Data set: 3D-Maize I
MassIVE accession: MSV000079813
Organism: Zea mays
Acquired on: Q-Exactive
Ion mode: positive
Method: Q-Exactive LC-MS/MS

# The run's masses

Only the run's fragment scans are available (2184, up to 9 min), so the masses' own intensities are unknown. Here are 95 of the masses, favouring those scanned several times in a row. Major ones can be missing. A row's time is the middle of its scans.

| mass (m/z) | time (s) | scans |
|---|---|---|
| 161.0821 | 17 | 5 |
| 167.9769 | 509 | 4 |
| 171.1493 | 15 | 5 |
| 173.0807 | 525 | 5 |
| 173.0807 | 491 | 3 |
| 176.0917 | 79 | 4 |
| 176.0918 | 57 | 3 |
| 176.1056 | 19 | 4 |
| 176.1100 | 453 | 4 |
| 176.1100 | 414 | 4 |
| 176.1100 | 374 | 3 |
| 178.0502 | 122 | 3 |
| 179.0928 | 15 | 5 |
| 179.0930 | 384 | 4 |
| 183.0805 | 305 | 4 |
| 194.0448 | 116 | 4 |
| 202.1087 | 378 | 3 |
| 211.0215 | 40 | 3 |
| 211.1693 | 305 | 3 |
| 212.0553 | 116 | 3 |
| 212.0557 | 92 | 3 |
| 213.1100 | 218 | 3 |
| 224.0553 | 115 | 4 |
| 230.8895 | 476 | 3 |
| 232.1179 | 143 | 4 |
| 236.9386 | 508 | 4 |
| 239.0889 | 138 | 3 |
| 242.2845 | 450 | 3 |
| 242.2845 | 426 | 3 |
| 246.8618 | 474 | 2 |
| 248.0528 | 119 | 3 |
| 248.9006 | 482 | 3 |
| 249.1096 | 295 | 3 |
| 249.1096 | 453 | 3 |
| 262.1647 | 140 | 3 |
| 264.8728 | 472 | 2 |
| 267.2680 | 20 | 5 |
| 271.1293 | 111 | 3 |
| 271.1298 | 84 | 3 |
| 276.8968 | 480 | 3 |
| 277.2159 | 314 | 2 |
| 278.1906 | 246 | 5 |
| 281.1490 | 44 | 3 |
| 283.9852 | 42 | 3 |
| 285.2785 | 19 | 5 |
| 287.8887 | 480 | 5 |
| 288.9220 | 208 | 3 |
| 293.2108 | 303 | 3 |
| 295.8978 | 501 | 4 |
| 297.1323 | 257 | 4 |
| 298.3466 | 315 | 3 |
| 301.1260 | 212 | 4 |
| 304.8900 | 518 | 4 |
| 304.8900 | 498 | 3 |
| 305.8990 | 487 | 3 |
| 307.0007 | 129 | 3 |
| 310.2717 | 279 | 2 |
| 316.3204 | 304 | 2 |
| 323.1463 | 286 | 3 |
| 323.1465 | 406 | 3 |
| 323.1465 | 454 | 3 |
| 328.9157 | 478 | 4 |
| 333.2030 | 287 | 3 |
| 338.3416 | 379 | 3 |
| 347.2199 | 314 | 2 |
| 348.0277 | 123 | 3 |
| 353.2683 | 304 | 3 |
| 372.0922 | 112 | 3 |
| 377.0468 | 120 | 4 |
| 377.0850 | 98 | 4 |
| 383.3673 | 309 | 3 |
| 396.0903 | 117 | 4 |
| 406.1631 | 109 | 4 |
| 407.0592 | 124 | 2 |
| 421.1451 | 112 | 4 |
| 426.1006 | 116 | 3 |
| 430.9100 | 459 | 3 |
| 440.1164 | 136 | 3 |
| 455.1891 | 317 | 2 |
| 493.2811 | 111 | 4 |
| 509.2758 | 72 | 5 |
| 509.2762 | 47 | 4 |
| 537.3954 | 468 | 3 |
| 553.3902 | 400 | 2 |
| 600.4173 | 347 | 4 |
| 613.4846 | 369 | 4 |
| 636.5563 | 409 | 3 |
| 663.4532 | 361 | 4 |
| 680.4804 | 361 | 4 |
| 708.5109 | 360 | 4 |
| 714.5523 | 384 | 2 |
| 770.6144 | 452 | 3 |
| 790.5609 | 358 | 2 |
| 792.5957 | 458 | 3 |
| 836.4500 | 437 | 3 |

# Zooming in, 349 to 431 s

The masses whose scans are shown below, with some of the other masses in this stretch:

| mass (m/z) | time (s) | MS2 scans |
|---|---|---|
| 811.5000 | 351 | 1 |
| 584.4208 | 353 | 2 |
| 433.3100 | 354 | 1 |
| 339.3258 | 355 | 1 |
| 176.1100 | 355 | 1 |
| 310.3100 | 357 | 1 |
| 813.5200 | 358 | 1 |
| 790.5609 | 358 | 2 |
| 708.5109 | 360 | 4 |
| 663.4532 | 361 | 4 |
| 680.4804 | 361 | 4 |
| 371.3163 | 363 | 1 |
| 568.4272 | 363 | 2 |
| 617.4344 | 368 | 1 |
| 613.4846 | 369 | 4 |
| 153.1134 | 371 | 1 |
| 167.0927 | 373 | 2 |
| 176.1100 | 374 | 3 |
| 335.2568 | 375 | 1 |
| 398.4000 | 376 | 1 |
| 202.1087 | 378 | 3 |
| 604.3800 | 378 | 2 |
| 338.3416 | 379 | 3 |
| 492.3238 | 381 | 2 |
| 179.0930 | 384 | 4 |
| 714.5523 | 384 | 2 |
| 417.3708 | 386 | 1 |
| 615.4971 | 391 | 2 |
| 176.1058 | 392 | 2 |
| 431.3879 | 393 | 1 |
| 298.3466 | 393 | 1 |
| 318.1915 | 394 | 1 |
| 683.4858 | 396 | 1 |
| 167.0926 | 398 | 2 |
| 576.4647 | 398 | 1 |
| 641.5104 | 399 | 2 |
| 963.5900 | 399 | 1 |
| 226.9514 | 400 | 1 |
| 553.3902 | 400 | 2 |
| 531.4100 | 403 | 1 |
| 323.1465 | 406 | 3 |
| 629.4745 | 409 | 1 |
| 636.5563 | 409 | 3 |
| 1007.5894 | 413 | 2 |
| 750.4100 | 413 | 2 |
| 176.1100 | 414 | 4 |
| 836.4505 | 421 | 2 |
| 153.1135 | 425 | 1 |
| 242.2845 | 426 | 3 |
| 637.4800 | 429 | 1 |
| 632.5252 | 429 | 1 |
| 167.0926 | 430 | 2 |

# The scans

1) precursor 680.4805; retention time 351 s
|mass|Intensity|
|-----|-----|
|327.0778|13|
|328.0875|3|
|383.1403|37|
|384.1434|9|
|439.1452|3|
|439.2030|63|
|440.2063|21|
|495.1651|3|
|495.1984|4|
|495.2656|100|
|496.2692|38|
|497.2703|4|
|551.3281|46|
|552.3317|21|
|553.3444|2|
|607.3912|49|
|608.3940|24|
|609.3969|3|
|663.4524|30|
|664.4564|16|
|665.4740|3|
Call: Likely Tris(2,4-di-tert-butylphenyl)phosphate, CC(C)(C)c1ccc(OP(=O)(Oc2ccc(C(C)(C)C)cc2C(C)(C)C)Oc2ccc(C(C)(C)C)cc2C(C)(C)C)c(C(C)(C)C)c1 (C42H63O4P, [M+NH4]+). Estimated probability 0.85. Class: Organic phosphoric acids and derivatives.
Fragment ions:
327.0778 C18H16O4P+
383.1403 C22H24O4P+
439.2030 C26H32O4P+
495.2656 C30H40O4P+
551.3281 C34H48O4P+
607.3912 C38H56O4P+
Chance of each structure for C42H63O4P [M+NH4]+:
Tris(2,4-di-tert-butylphenyl)phosphate, CC(C)(C)c1ccc(OP(=O)(Oc2ccc(C(C)(C)C)cc2C(C)(C)C)Oc2ccc(C(C)(C)C)cc2C(C)(C)C)c(C(C)(C)C)c1 (0.85)
not listed (0.15)

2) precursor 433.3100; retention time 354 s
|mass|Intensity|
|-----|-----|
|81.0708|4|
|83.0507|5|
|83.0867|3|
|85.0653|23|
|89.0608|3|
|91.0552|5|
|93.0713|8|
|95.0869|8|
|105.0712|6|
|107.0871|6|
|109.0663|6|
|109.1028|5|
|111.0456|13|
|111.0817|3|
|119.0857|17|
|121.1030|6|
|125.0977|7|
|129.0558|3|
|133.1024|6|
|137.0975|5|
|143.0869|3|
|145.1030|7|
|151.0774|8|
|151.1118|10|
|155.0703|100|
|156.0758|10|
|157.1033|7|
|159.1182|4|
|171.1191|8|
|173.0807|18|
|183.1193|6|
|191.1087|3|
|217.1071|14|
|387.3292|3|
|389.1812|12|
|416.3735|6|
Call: Ion formula C30H41O2+; adduct and structure open. This scan alone may not settle the call. Some main peaks are unassigned, so the spectrum may be mixed.

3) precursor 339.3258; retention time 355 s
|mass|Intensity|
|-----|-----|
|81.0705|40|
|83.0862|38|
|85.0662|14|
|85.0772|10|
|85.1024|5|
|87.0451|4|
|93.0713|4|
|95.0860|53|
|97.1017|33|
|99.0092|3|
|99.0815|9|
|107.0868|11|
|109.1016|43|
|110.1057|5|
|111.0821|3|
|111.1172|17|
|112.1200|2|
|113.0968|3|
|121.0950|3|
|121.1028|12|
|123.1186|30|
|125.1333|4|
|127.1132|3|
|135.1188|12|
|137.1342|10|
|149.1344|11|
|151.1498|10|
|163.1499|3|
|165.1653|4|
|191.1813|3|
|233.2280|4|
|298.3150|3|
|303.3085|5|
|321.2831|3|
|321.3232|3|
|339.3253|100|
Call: Ion formula C22H43O2+; adduct and structure open. Another ion of the same compound would help confirm this. Estimated probability 0.92.
Fragment ions:
81.0705 C6H9+
83.0862 C6H11+
85.1024 C6H13+
87.0451 C4H7O2+
95.0860 C7H11+
97.1017 C7H13+
99.0815 C6H11O+
107.0868 C8H11+
109.1016 C8H13+
111.1172 C8H15+
113.0968 C7H13O+
125.1333 C9H17+
127.1132 C8H15O+
165.1653 C12H21+
339.3253 C22H43O2+ precursor

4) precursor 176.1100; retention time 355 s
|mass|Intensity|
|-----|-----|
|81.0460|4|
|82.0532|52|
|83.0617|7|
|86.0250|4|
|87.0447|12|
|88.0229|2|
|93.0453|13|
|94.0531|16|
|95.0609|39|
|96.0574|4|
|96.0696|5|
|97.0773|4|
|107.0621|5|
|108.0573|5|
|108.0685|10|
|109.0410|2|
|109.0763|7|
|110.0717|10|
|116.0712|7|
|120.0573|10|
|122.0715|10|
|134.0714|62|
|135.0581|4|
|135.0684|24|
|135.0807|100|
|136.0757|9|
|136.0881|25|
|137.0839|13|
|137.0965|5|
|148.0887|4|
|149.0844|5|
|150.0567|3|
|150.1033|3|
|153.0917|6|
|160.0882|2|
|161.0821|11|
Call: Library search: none. Formula: undetermined.

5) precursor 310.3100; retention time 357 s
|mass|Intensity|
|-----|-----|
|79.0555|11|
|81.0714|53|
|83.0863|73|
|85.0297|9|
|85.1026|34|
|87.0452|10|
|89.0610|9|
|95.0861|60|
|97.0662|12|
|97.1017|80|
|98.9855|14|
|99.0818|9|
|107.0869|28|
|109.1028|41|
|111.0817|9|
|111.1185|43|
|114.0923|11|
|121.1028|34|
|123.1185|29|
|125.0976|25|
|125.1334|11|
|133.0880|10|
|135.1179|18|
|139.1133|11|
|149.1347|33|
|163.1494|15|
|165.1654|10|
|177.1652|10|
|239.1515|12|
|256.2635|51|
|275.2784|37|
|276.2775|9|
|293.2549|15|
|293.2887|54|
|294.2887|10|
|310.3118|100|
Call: Ion formula C20H40NO+; adduct and structure open. This scan alone may not settle the call.

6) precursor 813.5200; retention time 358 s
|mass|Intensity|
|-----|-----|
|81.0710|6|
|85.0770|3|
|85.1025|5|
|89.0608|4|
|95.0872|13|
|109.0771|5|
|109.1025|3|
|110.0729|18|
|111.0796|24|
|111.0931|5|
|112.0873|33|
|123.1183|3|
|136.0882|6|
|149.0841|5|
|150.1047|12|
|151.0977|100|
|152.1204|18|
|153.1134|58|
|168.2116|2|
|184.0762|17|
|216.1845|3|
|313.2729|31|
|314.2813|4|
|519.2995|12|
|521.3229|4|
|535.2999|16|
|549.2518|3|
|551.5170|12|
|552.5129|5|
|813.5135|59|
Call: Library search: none. Formula: undetermined. Fragments with one fitting formula: 153.1134 C7H13N4+, 112.0873 C5H10N3+, 109.0771 C6H9N2+, 81.0710 C6H9+.

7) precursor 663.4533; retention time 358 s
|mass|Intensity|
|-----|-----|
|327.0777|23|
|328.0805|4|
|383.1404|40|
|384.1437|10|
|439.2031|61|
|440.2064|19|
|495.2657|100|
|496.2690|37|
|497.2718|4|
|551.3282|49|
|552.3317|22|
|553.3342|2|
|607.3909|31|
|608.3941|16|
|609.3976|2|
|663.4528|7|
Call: Appears at about the same time as scan 1, and together they fit one molecule, C42H63O4P, as [M+NH4]+ there and [M+H]+ here. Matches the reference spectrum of Tris(2,4-di-tert-butylphenyl)phosphate. Formula C42H63O4P, ion [M+H]+, structure CC(C)(C)c1ccc(OP(=O)(Oc2ccc(C(C)(C)C)cc2C(C)(C)C)Oc2ccc(C(C)(C)C)cc2C(C)(C)C)c(C(C)(C)C)c1. Compound class: Organic acids and derivatives > Organic phosphoric acids and derivatives.
Fragment ions:
327.0777 C18H16O4P+
383.1404 C22H24O4P+
439.2031 C26H32O4P+
495.2657 C30H40O4P+
551.3282 C34H48O4P+
607.3909 C38H56O4P+
663.4528 C42H64O4P+ precursor

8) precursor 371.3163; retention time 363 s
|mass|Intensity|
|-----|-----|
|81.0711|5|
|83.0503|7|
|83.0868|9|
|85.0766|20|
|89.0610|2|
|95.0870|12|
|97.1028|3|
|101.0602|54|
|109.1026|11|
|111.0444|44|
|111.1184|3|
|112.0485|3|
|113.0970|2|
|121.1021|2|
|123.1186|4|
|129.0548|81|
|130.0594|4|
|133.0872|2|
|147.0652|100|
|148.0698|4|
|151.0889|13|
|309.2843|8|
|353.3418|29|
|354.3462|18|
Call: Likely Di(2-ethylhexyl) adipate, CCCCC(CC)COC(=O)CCCCC(=O)OCC(CC)CCCC (C22H42O4, [M+H]+). Estimated probability 0.79. Class: Fatty Acyls. This scan alone may not settle the call.
Fragment ions:
81.0711 C6H9+
83.0503 C5H7O+
101.0602 C5H9O2+
111.0444 C6H7O2+
129.0548 C6H9O3+
147.0652 C6H11O4+
Chance of each structure for C22H42O4 [M+H]+:
Di(2-ethylhexyl) adipate, CCCCC(CC)COC(=O)CCCCC(=O)OCC(CC)CCCC (0.79)
not listed (0.21)

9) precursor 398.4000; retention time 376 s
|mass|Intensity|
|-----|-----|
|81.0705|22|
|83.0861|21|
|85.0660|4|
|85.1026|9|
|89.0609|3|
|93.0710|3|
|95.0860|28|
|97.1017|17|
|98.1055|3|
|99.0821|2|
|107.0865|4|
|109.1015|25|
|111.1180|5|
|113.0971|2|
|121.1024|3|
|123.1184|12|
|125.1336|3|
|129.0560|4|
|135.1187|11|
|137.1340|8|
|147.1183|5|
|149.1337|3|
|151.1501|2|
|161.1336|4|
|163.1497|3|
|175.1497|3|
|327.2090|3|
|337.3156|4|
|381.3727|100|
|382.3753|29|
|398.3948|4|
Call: Formula only (level 4): C25H51NO2, [M+H]+.
Fragment ions:
81.0705 C6H9+
83.0861 C6H11+
95.0860 C7H11+
97.1017 C7H13+
109.1015 C8H13+
111.1180 C8H15+
147.1183 C11H15+
161.1336 C12H17+
381.3727 C25H49O2+

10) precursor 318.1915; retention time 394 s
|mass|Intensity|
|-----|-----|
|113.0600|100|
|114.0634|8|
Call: Likely formula C15H24O6 ([M+NH4]+, ion C15H28NO6+). Estimated probability 0.95.
Fragment ions:
113.0600 C6H9O2+
Chance of each structure for C15H24O6 [M+NH4]+:
2-[2-(2-prop-2-enoyloxypropoxy)propoxy]propyl prop-2-enoate, C=CC(=O)OCC(C)OCC(C)OCC(C)OC(=O)C=C (0.40)
C=CC(=O)OCC(C)OCC(C)OC(C)COC(=O)C=C (0.13)
C=CC(=O)OC(C)COCC(C)OCC(C)OC(=O)C=C (0.08)
C=CC(=O)OCC(C)OC(C)COCC(C)OC(=O)C=C (0.03)
3-[3-(3-prop-2-enoyloxypropoxy)propoxy]propyl prop-2-enoate, C=CC(=O)OCCCOCCCOCCCOC(=O)C=C (0.03)
not listed (0.33)

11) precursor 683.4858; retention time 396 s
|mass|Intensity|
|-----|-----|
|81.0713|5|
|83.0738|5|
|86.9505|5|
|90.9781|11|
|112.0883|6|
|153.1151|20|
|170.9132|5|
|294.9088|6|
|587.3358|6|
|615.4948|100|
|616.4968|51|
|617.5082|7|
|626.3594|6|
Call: Tentative composition C40H68NaO7+. Another ion of the same compound would help confirm this.

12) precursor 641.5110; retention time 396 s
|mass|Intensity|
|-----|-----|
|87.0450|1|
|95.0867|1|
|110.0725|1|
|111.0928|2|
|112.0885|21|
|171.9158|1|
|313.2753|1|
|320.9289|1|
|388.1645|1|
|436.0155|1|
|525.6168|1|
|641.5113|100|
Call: Tentative composition C39H70NaO5+.
Fragment ions:
87.0450 C4H7O2+
95.0867 C7H11+
313.2753 C19H37O3+
641.5113 C39H70NaO5+ precursor

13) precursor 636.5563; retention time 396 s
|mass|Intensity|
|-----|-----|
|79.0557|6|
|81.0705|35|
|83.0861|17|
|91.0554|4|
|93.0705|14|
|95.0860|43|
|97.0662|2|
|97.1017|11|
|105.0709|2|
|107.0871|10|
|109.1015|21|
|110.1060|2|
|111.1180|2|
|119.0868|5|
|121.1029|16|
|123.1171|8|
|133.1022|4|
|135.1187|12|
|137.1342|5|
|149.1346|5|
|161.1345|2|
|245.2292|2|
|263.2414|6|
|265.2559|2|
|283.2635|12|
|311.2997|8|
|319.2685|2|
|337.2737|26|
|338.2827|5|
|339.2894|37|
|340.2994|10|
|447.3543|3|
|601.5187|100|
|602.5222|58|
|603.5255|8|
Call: Level 3: DG 18:1_18:2 | C39H70O5 | [M+NH4]+.
Fragment ions:
81.0705 C6H9+
83.0861 C6H11+
93.0705 C7H9+
95.0860 C7H11+
97.1017 C7H13+
109.1015 C8H13+
119.0868 C9H11+
123.1171 C9H15+
133.1022 C10H13+
283.2635 C18H35O2+
337.2737 C21H37O3+
339.2894 C21H39O3+
340.2994 C24H38N+
601.5187 C39H69O4+

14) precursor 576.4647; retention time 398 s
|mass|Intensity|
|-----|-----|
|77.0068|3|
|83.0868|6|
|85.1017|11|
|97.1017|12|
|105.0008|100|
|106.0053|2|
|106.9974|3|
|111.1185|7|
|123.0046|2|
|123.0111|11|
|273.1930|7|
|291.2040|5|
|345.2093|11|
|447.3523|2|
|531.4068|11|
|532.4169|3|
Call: Likely formula C32H62O5S ([M+NH4]+, ion C32H66NO5S+). Estimated probability 0.93. Class: Carboxylic acids and derivatives.
Fragment ions:
83.0868 C6H11+
85.1017 C6H13+
97.1017 C7H13+
105.0008 C3H5O2S+
123.0111 C3H7O3S+

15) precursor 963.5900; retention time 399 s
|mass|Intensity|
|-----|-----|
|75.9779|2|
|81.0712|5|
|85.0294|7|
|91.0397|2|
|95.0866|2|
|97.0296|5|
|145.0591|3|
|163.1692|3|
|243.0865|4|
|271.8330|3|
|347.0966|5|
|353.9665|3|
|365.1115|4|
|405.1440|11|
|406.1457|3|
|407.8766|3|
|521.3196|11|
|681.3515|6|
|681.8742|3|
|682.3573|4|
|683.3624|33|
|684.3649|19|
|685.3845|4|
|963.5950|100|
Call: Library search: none. Formula: undetermined. Fragments with one fitting formula: 95.0866 C7H11+, 91.0397 C3H7O3+, 85.0294 C4H5O2+.

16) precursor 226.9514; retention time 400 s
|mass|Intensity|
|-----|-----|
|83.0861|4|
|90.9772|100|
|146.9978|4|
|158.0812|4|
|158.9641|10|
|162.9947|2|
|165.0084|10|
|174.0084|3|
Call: Likely salt cluster ion. Estimated probability 0.97.

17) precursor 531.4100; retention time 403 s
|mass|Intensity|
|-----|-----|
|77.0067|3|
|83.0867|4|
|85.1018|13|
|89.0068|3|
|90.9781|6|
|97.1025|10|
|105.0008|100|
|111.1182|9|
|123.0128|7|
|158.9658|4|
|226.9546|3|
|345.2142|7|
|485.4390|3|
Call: Likely formula C30H58O5S ([M+H]+, ion C30H59O5S+). This scan alone may not settle the call. Estimated probability 0.76.
Fragment ions:
85.1018 C6H13+
97.1025 C7H13+
105.0008 C3H5O2S+
111.1182 C8H15+

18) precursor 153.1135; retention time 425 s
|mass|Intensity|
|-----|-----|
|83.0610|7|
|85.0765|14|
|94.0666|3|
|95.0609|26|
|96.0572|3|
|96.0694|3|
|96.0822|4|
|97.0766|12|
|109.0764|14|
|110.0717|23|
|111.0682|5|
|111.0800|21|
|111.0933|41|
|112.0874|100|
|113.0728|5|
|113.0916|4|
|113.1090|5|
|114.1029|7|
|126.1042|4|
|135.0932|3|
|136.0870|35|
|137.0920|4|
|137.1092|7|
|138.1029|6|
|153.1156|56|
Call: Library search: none. Formula: undetermined. Mass differences fit NH3 to 136.0870. Fragments with one fitting formula: 138.1029 C7H12N3+, 136.0870 C7H10N3+, 112.0874 C5H10N3+, 110.0717 C5H8N3+, 109.0764 C6H9N2+, 97.0766 C5H9N2+, 95.0609 C5H7N2+, 85.0765 C4H9N2+, 83.0610 C4H7N2+.

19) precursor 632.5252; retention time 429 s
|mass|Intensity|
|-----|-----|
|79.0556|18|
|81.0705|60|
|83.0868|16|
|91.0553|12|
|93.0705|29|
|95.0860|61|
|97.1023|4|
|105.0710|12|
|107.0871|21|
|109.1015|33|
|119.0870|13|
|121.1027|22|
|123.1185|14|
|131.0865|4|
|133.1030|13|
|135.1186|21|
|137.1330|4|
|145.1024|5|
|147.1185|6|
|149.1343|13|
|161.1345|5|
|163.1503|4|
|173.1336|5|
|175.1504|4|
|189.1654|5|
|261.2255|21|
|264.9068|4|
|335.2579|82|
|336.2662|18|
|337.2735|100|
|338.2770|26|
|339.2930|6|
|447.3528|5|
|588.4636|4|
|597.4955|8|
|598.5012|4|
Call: Tentative composition C39H70NO5+.
Fragment ions:
81.0705 C6H9+
91.0553 C7H7+
93.0705 C7H9+
95.0860 C7H11+
97.1023 C7H13+
105.0710 C8H9+
109.1015 C8H13+
137.1330 C10H17+
145.1024 C11H13+
173.1336 C13H17+
189.1654 C14H21+
335.2579 C21H35O3+
336.2662 C21H36O3+•
337.2735 C21H37O3+

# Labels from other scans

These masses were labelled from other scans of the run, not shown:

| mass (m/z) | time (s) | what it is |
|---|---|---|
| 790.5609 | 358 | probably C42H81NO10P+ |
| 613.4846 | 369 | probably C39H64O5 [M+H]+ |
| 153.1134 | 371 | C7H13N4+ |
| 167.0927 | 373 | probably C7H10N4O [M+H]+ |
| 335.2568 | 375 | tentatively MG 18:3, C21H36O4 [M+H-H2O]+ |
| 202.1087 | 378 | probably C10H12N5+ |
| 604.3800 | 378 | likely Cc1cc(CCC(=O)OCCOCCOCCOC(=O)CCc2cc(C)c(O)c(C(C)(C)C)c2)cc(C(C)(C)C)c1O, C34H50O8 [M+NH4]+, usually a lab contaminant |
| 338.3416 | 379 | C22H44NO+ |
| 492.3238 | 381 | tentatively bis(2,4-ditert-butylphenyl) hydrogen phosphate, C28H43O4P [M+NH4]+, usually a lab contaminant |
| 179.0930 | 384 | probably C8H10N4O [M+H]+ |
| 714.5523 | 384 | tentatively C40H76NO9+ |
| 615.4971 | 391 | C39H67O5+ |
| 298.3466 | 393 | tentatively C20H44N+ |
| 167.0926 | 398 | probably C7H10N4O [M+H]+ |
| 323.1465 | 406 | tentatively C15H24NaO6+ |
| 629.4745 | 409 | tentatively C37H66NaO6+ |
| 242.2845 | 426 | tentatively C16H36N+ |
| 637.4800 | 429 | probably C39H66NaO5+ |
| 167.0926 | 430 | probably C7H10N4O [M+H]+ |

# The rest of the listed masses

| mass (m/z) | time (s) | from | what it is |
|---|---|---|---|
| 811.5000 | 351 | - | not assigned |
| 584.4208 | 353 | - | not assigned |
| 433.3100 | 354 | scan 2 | probably C30H41O2+ (the spectrum may be mixed) |
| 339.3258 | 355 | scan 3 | probably C22H43O2+ |
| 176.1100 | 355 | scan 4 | not assigned |
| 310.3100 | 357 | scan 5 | probably C20H40NO+ |
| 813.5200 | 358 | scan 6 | not assigned |
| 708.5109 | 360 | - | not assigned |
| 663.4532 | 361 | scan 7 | putatively Tris(2,4-di-tert-butylphenyl)phosphate, C42H63O4P [M+H]+, usually a lab contaminant |
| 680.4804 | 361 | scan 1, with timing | probably [M+NH4]+ of the molecule that gives 663.4532 (putatively Tris(2,4-di-tert-butylphenyl)phosphate), usually a lab contaminant |
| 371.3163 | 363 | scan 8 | likely Di(2-ethylhexyl) adipate, C22H42O4 [M+H]+, usually a lab contaminant |
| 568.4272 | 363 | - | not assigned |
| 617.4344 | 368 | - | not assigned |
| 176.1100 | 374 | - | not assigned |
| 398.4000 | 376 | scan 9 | probably C25H51NO2 [M+H]+ |
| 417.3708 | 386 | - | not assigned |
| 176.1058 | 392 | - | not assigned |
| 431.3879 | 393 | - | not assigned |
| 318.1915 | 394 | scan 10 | probably C15H24O6 [M+NH4]+ |
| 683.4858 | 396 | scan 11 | tentatively C40H68NaO7+ |
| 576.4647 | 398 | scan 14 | probably C32H62O5S [M+NH4]+ |
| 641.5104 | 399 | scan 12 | tentatively C39H70NaO5+ |
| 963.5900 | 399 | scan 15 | not assigned |
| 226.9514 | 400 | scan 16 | probably a salt cluster ion |
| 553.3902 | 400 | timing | probably [M+Na]+ of the molecule that gives 531.4100 (C30H58O5S) |
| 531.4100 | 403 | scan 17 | probably C30H58O5S [M+H]+ |
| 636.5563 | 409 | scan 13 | DG 18:1_18:2, C39H70O5 [M+NH4]+ |
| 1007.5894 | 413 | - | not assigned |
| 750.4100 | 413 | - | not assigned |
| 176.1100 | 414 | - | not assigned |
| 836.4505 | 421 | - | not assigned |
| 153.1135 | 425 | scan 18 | not assigned |
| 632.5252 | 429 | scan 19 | tentatively C39H70NO5+ |

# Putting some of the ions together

- At 361 s, 2 masses probably come from one molecule, putatively Tris(2,4-di-tert-butylphenyl)phosphate (C42H63O4P), usually a lab contaminant: 663.4532 [M+H]+ and 680.4804 [M+NH4]+.
- At 403 s, 2 masses probably come from one molecule, C30H58O5S: 531.4100 [M+H]+ and 553.3902 [M+Na]+.